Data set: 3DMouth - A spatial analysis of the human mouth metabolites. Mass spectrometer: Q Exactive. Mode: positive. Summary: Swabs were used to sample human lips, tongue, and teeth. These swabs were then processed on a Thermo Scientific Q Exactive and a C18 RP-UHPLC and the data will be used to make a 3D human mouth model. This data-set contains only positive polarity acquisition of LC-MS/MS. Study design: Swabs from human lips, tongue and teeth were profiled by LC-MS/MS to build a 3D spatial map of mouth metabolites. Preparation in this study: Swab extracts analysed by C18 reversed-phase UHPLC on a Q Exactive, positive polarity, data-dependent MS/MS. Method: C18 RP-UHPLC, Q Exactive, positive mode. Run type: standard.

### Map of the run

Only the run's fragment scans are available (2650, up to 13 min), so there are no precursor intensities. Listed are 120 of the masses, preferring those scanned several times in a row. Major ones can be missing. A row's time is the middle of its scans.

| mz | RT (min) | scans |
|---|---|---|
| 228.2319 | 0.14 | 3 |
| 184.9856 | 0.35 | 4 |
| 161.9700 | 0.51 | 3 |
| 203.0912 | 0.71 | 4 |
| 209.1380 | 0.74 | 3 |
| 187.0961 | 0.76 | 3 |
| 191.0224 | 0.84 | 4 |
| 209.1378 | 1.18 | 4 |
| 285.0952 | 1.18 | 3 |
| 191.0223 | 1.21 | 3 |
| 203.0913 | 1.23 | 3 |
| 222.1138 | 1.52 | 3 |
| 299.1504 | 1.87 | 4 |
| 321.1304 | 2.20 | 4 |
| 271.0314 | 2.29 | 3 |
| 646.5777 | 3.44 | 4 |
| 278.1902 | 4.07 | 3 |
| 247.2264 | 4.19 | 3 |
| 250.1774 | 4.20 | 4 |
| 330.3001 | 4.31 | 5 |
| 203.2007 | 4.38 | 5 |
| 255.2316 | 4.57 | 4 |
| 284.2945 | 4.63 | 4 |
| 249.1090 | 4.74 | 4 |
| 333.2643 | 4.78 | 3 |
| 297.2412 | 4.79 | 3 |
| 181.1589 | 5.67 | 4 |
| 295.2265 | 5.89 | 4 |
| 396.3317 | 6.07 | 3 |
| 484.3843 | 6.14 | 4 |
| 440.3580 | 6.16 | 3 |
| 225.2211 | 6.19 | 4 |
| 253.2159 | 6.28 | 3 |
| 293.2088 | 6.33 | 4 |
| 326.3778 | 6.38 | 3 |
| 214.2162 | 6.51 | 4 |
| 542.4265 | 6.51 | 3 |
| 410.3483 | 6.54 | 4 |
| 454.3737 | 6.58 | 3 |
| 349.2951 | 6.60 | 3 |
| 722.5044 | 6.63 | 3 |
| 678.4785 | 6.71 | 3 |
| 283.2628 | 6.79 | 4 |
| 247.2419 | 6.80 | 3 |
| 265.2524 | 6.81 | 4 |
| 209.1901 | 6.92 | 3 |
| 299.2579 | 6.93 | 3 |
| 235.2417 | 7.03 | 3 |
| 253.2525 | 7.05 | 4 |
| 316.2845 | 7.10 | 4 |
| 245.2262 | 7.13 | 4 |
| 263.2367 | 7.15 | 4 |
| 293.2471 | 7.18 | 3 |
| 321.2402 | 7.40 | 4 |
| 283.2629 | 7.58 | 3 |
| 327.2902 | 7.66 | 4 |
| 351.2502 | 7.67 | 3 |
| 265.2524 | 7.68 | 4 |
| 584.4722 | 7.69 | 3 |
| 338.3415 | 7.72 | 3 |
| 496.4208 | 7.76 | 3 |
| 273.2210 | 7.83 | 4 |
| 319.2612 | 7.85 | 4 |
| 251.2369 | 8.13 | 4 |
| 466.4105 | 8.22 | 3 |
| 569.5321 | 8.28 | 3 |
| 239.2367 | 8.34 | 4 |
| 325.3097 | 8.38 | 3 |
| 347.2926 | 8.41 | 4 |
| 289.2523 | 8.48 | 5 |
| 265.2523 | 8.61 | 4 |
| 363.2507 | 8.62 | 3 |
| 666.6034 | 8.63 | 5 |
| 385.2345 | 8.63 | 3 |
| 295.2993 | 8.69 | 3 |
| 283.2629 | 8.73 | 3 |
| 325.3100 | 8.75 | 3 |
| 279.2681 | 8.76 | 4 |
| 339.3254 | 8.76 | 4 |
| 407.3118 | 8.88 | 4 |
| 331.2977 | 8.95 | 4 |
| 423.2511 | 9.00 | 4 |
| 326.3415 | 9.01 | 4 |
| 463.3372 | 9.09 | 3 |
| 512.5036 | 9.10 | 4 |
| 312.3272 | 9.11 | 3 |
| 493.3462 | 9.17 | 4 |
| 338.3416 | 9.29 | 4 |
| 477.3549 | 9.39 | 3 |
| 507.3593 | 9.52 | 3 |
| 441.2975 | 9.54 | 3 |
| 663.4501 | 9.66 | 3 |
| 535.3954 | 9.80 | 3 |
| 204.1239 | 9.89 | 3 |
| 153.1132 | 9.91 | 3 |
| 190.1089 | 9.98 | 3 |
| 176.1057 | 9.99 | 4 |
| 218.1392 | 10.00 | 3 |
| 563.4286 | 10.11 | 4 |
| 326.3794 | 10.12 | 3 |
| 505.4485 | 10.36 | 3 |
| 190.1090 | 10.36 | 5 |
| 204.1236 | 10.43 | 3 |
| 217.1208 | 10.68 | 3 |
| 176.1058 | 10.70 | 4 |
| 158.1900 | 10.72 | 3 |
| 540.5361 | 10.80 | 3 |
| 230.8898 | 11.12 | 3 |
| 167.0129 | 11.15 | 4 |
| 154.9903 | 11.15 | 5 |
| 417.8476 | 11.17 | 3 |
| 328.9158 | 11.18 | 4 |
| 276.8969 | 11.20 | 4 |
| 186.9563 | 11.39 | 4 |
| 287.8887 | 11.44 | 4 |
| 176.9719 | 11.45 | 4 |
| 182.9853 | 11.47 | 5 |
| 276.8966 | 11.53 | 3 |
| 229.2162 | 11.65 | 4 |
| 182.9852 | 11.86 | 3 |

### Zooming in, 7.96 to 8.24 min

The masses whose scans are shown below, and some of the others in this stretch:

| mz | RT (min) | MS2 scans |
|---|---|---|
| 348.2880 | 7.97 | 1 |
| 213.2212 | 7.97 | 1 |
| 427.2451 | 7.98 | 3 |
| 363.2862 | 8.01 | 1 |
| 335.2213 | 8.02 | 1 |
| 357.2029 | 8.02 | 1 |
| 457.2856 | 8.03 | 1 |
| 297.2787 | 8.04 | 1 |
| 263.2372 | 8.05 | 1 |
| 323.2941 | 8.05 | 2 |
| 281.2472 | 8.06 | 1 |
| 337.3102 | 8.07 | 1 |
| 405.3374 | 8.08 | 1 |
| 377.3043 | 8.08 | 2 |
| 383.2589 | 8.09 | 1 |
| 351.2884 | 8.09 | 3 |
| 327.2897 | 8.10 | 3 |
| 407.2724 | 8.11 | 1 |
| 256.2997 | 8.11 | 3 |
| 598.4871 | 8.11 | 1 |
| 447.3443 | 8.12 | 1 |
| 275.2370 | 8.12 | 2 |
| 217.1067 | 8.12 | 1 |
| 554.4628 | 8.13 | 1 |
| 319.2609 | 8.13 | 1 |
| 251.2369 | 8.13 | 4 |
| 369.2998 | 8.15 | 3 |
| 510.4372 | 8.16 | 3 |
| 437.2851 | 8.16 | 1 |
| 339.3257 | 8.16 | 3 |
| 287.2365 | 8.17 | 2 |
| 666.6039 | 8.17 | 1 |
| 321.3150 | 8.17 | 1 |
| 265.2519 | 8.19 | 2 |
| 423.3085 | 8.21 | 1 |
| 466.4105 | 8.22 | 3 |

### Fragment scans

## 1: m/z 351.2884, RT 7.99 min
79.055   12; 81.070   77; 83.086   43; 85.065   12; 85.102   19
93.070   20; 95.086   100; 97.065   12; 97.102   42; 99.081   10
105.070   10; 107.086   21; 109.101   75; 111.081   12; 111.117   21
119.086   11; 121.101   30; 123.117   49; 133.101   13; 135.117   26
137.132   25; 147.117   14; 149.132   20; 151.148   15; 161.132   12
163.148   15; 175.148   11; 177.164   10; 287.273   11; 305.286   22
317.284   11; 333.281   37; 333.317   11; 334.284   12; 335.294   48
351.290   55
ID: Composition C22H39O3+; not identified further. Estimated probability 0.99.
Fragment ions:
- 79.055 C6H7+
- 81.070 C6H9+
- 83.086 C6H11+
- 85.065 C5H9O+
- 85.102 C6H13+
- 93.070 C7H9+
- 95.086 C7H11+
- 97.065 C6H9O+
- 97.102 C7H13+
- 99.081 C6H11O+
- 105.070 C8H9+
- 107.086 C8H11+
- 109.101 C8H13+
- 111.081 C7H11O+
- 111.117 C8H15+
- 119.086 C9H11+
- 121.101 C9H13+
- 133.101 C10H13+
- 135.117 C10H15+
- 137.132 C10H17+
- 147.117 C11H15+
- 149.132 C11H17+
- 151.148 C11H19+
- 161.132 C12H17+ (loss of C10H22O3)
- 163.148 C12H19+ (loss of C10H20O3)
- 175.148 C13H19+ (loss of C9H20O3)
- 177.164 C13H21+ (loss of C9H18O3)
- 351.290 C22H39O3+ (precursor)

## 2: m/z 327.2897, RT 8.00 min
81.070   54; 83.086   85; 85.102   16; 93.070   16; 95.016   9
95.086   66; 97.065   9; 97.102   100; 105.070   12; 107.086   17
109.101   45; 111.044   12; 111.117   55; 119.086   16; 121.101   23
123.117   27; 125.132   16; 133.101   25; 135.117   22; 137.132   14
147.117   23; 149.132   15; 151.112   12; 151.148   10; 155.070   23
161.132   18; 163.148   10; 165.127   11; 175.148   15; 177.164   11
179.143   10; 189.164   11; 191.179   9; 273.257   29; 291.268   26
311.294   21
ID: Composition C20H39O3+; not identified further. Estimated probability 0.99.
Fragment ions:
- 81.070 C6H9+
- 83.086 C6H11+
- 85.102 C6H13+
- 93.070 C7H9+
- 95.086 C7H11+
- 97.065 C6H9O+
- 97.102 C7H13+
- 105.070 C8H9+
- 107.086 C8H11+
- 109.101 C8H13+
- 111.044 C6H7O2+
- 111.117 C8H15+
- 119.086 C9H11+
- 121.101 C9H13+
- 125.132 C9H17+
- 133.101 C10H13+
- 135.117 C10H15+
- 137.132 C10H17+ (loss of C10H22O3)
- 147.117 C11H15+
- 149.132 C11H17+
- 151.112 C10H15O+
- 151.148 C11H19+ (loss of C9H20O3)
- 161.132 C12H17+
- 163.148 C12H19+
- 165.127 C11H17O+
- 175.148 C13H19+
- 177.164 C13H21+
- 179.143 C12H19O+
- 273.257 C20H33+ (loss of 3 H2O)
- 291.268 C20H35O+ (loss of 2 H2O)

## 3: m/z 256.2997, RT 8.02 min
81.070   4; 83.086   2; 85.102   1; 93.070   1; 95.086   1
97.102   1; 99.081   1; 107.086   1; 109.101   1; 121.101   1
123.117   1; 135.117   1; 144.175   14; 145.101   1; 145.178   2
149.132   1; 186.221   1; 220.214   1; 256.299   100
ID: Composition C17H38N+; not identified further. Estimated probability 1.00. Class: Organonitrogen compounds.
Fragment ions:
- 83.086 C6H11+
- 85.102 C6H13+ (loss of C11H25N)
- 97.102 C7H13+
- 144.175 C9H22N+ (loss of C8H16)
- 256.299 C17H38N+ (precursor)

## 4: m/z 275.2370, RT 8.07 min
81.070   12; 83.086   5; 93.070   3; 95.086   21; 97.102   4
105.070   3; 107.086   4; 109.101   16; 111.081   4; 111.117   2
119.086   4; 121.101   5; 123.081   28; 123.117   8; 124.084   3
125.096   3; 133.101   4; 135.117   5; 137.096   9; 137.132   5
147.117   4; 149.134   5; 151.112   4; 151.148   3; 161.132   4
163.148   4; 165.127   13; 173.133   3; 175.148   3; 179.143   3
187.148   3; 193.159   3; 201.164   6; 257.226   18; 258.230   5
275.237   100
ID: Ion C19H31O+, likely [M+H]+ of C19H30O; structure open. Estimated probability 0.80.
Fragment ions:
- 81.070 C6H9+ (loss of C13H22O)
- 83.086 C6H11+ (loss of C13H20O)
- 93.070 C7H9+ (loss of C12H22O)
- 95.086 C7H11+ (loss of C12H20O)
- 97.102 C7H13+ (loss of C12H18O)
- 105.070 C8H9+ (loss of C11H22O)
- 107.086 C8H11+ (loss of C11H20O)
- 109.101 C8H13+ (loss of C11H18O)
- 111.081 C7H11O+ (loss of C12H20)
- 111.117 C8H15+ (loss of C11H16O)
- 119.086 C9H11+ (loss of C10H20O)
- 121.101 C9H13+ (loss of C10H18O)
- 123.081 C8H11O+ (loss of C11H20)
- 125.096 C8H13O+ (loss of C11H18)
- 133.101 C10H13+ (loss of C9H18O)
- 135.117 C10H15+ (loss of C9H16O)
- 137.096 C9H13O+ (loss of C10H18)
- 137.132 C10H17+ (loss of C9H14O)
- 147.117 C11H15+ (loss of C8H16O)
- 151.112 C10H15O+ (loss of C9H16)
- 151.148 C11H19+ (loss of C8H12O)
- 161.132 C12H17+ (loss of C7H14O)
- 163.148 C12H19+ (loss of C7H12O)
- 165.127 C11H17O+ (loss of C8H14)
- 173.133 C13H17+ (loss of C6H14O)
- 175.148 C13H19+ (loss of C6H12O)
- 179.143 C12H19O+ (loss of C7H12)
- 187.148 C14H19+ (loss of C5H12O)
- 193.159 C13H21O+ (loss of C6H10)
- 201.164 C15H21+ (loss of C4H10O)
- 257.226 C19H29+ (loss of H2O)
- 275.237 C19H31O+ (precursor)
Candidates for C19H30O [M+H]+, with the chance of each:
- CC1(C)CCCC2(C)C1CCC1CC3CC12CCC3=O, p=0.09
- CC1=CCC2C(CCC3C(C)(C)CCCC23C)C(=O)C1, p=0.03
- none of these, p=0.88

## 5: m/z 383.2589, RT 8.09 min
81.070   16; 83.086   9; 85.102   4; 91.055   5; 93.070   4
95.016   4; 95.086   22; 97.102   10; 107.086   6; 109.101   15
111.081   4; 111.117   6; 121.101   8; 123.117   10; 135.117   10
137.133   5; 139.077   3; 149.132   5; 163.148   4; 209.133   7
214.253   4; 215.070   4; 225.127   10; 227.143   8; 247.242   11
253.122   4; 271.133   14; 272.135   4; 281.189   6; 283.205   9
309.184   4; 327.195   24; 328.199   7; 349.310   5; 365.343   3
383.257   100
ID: Small ions: 163.148 C12H19+, 149.132 C11H17+, 137.133 C10H17+, 135.117 C10H15+, 121.101 C9H13+, 111.117 C8H15+, 111.081 C7H11O+, 109.101 C8H13+, 107.086 C8H11+, 97.102 C7H13+, 95.086 C7H11+, 93.070 C7H9+, 91.055 C7H7+, 85.102 C6H13+, 83.086 C6H11+, 81.070 C6H9+. Often a marker: 91.055 (benzyl or tropylium); isomers are possible. No formula scored well. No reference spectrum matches.

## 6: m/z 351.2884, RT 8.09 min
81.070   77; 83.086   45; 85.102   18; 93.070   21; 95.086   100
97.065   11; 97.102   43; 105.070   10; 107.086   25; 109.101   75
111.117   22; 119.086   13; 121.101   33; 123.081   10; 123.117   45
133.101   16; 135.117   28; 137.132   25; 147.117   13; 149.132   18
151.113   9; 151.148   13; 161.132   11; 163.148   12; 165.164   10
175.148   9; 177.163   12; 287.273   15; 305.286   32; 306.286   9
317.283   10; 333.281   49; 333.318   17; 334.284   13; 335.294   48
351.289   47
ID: Composition C22H39O3+; not identified further. Estimated probability 1.00.
Fragment ions:
- 81.070 C6H9+
- 83.086 C6H11+
- 85.102 C6H13+
- 93.070 C7H9+
- 95.086 C7H11+
- 97.065 C6H9O+
- 97.102 C7H13+
- 105.070 C8H9+
- 107.086 C8H11+
- 109.101 C8H13+
- 111.117 C8H15+
- 119.086 C9H11+
- 121.101 C9H13+
- 123.081 C8H11O+
- 133.101 C10H13+
- 135.117 C10H15+
- 137.132 C10H17+
- 147.117 C11H15+
- 149.132 C11H17+
- 151.113 C10H15O+
- 151.148 C11H19+
- 161.132 C12H17+ (loss of C10H22O3)
- 163.148 C12H19+ (loss of C10H20O3)
- 165.164 C12H21+ (loss of C10H18O3)
- 175.148 C13H19+ (loss of C9H20O3)
- 177.163 C13H21+ (loss of C9H18O3)
- 287.273 C21H35+ (loss of CH2O2 + H2O)
- 351.289 C22H39O3+ (precursor)

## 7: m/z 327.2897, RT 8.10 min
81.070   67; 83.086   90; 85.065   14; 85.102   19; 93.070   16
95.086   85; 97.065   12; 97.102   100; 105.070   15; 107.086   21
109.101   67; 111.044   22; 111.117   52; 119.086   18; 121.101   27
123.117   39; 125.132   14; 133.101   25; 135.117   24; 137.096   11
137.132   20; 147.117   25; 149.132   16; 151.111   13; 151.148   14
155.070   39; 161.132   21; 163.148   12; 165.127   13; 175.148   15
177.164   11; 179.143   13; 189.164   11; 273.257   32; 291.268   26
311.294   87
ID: Composition C20H39O3+; not identified further. Estimated probability 0.99.
Fragment ions:
- 81.070 C6H9+
- 83.086 C6H11+
- 85.065 C5H9O+
- 85.102 C6H13+
- 93.070 C7H9+
- 95.086 C7H11+
- 97.065 C6H9O+
- 97.102 C7H13+
- 105.070 C8H9+
- 107.086 C8H11+
- 109.101 C8H13+
- 111.044 C6H7O2+
- 111.117 C8H15+
- 119.086 C9H11+
- 121.101 C9H13+
- 125.132 C9H17+
- 133.101 C10H13+
- 135.117 C10H15+
- 137.096 C9H13O+
- 137.132 C10H17+ (loss of C10H22O3)
- 147.117 C11H15+
- 149.132 C11H17+
- 151.111 C10H15O+
- 151.148 C11H19+ (loss of C9H20O3)
- 161.132 C12H17+
- 163.148 C12H19+
- 165.127 C11H17O+
- 175.148 C13H19+
- 177.164 C13H21+
- 179.143 C12H19O+
- 273.257 C20H33+ (loss of 3 H2O)
- 291.268 C20H35O+ (loss of 2 H2O)

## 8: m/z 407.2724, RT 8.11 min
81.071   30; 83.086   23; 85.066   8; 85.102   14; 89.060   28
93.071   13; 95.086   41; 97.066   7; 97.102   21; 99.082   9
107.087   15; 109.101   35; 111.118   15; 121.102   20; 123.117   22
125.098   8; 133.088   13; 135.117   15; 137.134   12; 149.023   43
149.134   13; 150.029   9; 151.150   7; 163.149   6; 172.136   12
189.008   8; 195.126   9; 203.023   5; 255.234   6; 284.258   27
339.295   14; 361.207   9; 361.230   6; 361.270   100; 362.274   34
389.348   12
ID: Small ions: 135.117 C10H15+, 121.102 C9H13+, 109.101 C8H13+, 97.102 C7H13+, 95.086 C7H11+, 89.060 C4H9O2+, 85.102 C6H13+, 83.086 C6H11+, 81.071 C6H9+. Often a marker: 89.060 (polyethylene glycol unit); isomers are possible. No formula scored well. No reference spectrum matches.

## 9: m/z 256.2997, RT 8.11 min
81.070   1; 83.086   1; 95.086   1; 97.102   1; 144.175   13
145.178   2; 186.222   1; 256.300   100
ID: Composition C17H38N+; not identified further. Estimated probability 1.00. Class: Organonitrogen compounds.
Fragment ions:
- 83.086 C6H11+
- 97.102 C7H13+
- 144.175 C9H22N+ (loss of C8H16)
- 186.222 C12H28N+ (loss of C5H10)
- 256.300 C17H38N+ (precursor)

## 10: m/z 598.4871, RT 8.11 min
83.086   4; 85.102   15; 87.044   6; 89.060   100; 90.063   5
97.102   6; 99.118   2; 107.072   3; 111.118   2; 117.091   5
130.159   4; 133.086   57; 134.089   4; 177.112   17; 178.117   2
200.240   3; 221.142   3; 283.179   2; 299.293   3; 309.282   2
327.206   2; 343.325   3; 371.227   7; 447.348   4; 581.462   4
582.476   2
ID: [M+NH4]+ of C31H64O9; a weak lead is CCCCCCCCCCCCCCCOCCOCCOCCOCCOCCOCCOCCOCCO or something close to it. Estimated probability 0.68. Class: Organooxygen compounds.
Fragment ions:
- 85.102 C6H13+
- 87.044 C4H7O2+
- 97.102 C7H13+
- 117.091 C6H13O2+
- 371.227 C16H35O9+
- 581.462 C31H65O9+ (loss of NH3)

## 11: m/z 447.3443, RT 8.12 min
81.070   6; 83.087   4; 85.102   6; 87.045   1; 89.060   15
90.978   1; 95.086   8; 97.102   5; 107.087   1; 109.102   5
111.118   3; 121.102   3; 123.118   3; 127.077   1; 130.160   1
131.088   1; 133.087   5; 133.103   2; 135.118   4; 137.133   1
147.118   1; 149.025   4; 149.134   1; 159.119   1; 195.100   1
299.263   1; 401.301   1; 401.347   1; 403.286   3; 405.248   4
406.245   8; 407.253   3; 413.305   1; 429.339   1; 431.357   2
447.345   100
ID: Tentative composition C26H48NaO4+.

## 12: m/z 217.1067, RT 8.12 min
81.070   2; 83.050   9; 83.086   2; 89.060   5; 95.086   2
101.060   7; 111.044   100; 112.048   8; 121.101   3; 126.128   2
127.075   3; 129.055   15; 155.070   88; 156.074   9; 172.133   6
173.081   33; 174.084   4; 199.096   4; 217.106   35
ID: Composition C10H17O5+; not identified further. Estimated probability 0.99.
Fragment ions:
- 83.050 C5H7O+ (loss of C5H10O4)
- 89.060 C4H9O2+ (loss of C6H8O3)
- 101.060 C5H9O2+ (loss of C5H8O3)
- 111.044 C6H7O2+ (loss of C4H10O3)
- 129.055 C6H9O3+ (loss of C4H8O2)
- 155.070 C8H11O3+ (loss of C2H6O2)
- 173.081 C8H13O4+ (loss of C2H4O)
- 199.096 C10H15O4+ (loss of H2O)
- 217.106 C10H17O5+ (precursor)

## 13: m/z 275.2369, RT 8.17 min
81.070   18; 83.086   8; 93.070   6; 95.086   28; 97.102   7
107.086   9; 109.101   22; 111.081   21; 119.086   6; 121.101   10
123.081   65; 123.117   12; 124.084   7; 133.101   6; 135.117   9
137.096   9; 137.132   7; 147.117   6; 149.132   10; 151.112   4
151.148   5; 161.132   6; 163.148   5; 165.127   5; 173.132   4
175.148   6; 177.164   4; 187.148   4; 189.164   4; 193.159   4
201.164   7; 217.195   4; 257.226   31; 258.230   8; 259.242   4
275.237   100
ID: Ion C19H31O+, likely [M+H]+ of C19H30O; structure open. Estimated probability 0.80.
Fragment ions:
- 81.070 C6H9+ (loss of C13H22O)
- 83.086 C6H11+ (loss of C13H20O)
- 93.070 C7H9+ (loss of C12H22O)
- 95.086 C7H11+ (loss of C12H20O)
- 97.102 C7H13+ (loss of C12H18O)
- 107.086 C8H11+ (loss of C11H20O)
- 109.101 C8H13+ (loss of C11H18O)
- 111.081 C7H11O+ (loss of C12H20)
- 119.086 C9H11+ (loss of C10H20O)
- 121.101 C9H13+ (loss of C10H18O)
- 123.081 C8H11O+ (loss of C11H20)
- 133.101 C10H13+ (loss of C9H18O)
- 135.117 C10H15+ (loss of C9H16O)
- 137.096 C9H13O+ (loss of C10H18)
- 137.132 C10H17+ (loss of C9H14O)
- 147.117 C11H15+ (loss of C8H16O)
- 149.132 C11H17+ (loss of C8H14O)
- 151.112 C10H15O+ (loss of C9H16)
- 151.148 C11H19+ (loss of C8H12O)
- 161.132 C12H17+ (loss of C7H14O)
- 163.148 C12H19+ (loss of C7H12O)
- 165.127 C11H17O+ (loss of C8H14)
- 173.132 C13H17+ (loss of C6H14O)
- 175.148 C13H19+ (loss of C6H12O)
- 177.164 C13H21+ (loss of C6H10O)
- 187.148 C14H19+ (loss of C5H12O)
- 189.164 C14H21+ (loss of C5H10O)
- 193.159 C13H21O+ (loss of C6H10)
- 201.164 C15H21+ (loss of C4H10O)
- 217.195 C16H25+ (loss of C3H6O)
- 257.226 C19H29+ (loss of H2O)
- 275.237 C19H31O+ (precursor)
Candidates for C19H30O [M+H]+, with the chance of each:
- CC1(C)CCCC2(C)C1CCC1CC3CC12CCC3=O, p=0.09
- CC1=CCC2C(CCC3C(C)(C)CCCC23C)C(=O)C1, p=0.03
- none of these, p=0.88

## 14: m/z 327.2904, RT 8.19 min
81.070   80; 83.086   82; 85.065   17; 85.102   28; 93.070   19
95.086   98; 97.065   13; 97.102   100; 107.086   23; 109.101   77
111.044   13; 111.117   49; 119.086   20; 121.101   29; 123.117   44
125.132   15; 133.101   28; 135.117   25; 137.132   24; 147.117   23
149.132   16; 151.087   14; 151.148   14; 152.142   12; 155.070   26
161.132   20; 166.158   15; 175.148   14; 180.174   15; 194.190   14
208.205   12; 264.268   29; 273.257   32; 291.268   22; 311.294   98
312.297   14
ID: Composition C20H39O3+; not identified further. Estimated probability 0.99.
Fragment ions:
- 81.070 C6H9+
- 83.086 C6H11+
- 85.065 C5H9O+
- 85.102 C6H13+
- 93.070 C7H9+
- 95.086 C7H11+
- 97.065 C6H9O+
- 97.102 C7H13+
- 107.086 C8H11+
- 109.101 C8H13+
- 111.044 C6H7O2+
- 111.117 C8H15+
- 119.086 C9H11+
- 121.101 C9H13+
- 125.132 C9H17+
- 133.101 C10H13+
- 135.117 C10H15+
- 137.132 C10H17+ (loss of C10H22O3)
- 147.117 C11H15+
- 149.132 C11H17+
- 151.148 C11H19+ (loss of C9H20O3)
- 161.132 C12H17+
- 175.148 C13H19+
- 273.257 C20H33+ (loss of 3 H2O)
- 291.268 C20H35O+ (loss of 2 H2O)

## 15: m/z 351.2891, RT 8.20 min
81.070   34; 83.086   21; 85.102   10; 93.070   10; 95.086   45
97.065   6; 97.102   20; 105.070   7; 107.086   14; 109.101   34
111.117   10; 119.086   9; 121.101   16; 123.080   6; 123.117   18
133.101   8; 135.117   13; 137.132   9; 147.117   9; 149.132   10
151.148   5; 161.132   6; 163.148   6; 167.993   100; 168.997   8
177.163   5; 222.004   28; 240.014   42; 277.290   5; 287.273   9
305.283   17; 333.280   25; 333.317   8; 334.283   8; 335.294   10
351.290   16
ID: Composition C22H39O3+; not identified further. Estimated probability 0.98.
Fragment ions:
- 81.070 C6H9+
- 83.086 C6H11+
- 85.102 C6H13+
- 93.070 C7H9+
- 95.086 C7H11+
- 97.065 C6H9O+
- 97.102 C7H13+
- 105.070 C8H9+
- 107.086 C8H11+
- 109.101 C8H13+
- 111.117 C8H15+
- 119.086 C9H11+
- 121.101 C9H13+
- 123.080 C8H11O+
- 133.101 C10H13+
- 135.117 C10H15+
- 137.132 C10H17+
- 147.117 C11H15+
- 149.132 C11H17+
- 151.148 C11H19+
- 161.132 C12H17+ (loss of C10H22O3)
- 163.148 C12H19+ (loss of C10H20O3)
- 177.163 C13H21+ (loss of C9H18O3)
- 277.290 C20H37+ (loss of C2H2O3)
- 287.273 C21H35+ (loss of CH2O2 + H2O)
- 305.283 C21H37O+ (loss of CH2O2)
- 333.280 C22H37O2+ (loss of H2O)
- 351.290 C22H39O3+ (precursor)

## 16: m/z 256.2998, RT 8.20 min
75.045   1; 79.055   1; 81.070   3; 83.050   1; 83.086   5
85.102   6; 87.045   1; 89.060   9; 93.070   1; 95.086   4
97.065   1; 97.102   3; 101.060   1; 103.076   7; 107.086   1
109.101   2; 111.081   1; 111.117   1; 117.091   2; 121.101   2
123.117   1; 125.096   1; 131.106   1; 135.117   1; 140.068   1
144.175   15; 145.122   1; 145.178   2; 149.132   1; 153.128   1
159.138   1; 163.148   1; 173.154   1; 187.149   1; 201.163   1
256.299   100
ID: Composition C17H38N+; not identified further.

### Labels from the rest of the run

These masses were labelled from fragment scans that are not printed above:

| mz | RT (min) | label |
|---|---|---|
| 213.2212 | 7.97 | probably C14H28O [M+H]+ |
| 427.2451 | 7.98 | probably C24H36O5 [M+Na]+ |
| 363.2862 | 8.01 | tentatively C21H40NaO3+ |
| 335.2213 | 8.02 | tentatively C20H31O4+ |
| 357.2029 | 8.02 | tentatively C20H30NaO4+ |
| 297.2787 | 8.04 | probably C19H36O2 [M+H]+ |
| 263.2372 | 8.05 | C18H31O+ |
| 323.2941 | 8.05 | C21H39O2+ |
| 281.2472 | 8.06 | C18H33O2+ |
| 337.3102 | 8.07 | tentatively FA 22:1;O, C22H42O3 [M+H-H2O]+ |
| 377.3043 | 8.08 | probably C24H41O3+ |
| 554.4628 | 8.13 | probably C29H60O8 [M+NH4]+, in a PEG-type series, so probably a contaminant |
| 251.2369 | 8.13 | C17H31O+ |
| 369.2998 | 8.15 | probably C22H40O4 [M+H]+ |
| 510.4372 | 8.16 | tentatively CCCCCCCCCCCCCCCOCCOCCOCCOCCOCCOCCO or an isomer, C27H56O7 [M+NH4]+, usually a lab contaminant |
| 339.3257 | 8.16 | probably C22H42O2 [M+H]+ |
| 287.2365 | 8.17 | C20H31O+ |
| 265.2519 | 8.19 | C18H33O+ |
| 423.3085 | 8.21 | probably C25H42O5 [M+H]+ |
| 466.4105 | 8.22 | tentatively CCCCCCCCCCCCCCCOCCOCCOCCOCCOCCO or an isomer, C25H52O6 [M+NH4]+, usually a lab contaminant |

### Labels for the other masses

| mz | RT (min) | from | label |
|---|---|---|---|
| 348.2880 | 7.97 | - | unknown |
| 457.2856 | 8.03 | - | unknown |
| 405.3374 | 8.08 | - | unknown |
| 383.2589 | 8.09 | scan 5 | unknown |
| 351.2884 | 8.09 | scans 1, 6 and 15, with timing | probably [M+H-H2O]+ of the molecule that gives 369.2998 (C22H40O4) |
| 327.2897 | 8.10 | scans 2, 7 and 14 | C20H39O3+ |
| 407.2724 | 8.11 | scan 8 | unknown |
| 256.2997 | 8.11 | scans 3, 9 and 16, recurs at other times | C17H38N+ (perhaps background, or a peak's tail) |
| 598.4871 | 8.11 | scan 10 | tentatively CCCCCCCCCCCCCCCOCCOCCOCCOCCOCCOCCOCCOCCO or an isomer, C31H64O9 [M+NH4]+, usually a lab contaminant |
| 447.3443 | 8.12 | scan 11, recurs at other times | tentatively C26H48NaO4+ (perhaps background, or a peak's tail) |
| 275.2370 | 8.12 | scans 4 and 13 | probably C19H30O [M+H]+ |
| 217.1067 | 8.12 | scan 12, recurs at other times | C10H17O5+ (perhaps background, or a peak's tail) |
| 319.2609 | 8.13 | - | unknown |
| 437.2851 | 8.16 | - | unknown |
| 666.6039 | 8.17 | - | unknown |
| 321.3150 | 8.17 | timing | probably [M+H-H2O]+ of the molecule that gives 339.3257 (C22H42O2) |

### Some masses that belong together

- At 8.15 min, 2 masses probably come from one molecule, C22H40O4: 369.2998 [M+H]+ and 351.2884 [M+H-H2O]+.
- At 8.16 min, 2 masses probably come from one molecule, C22H42O2: 339.3257 [M+H]+ and 321.3150 [M+H-H2O]+.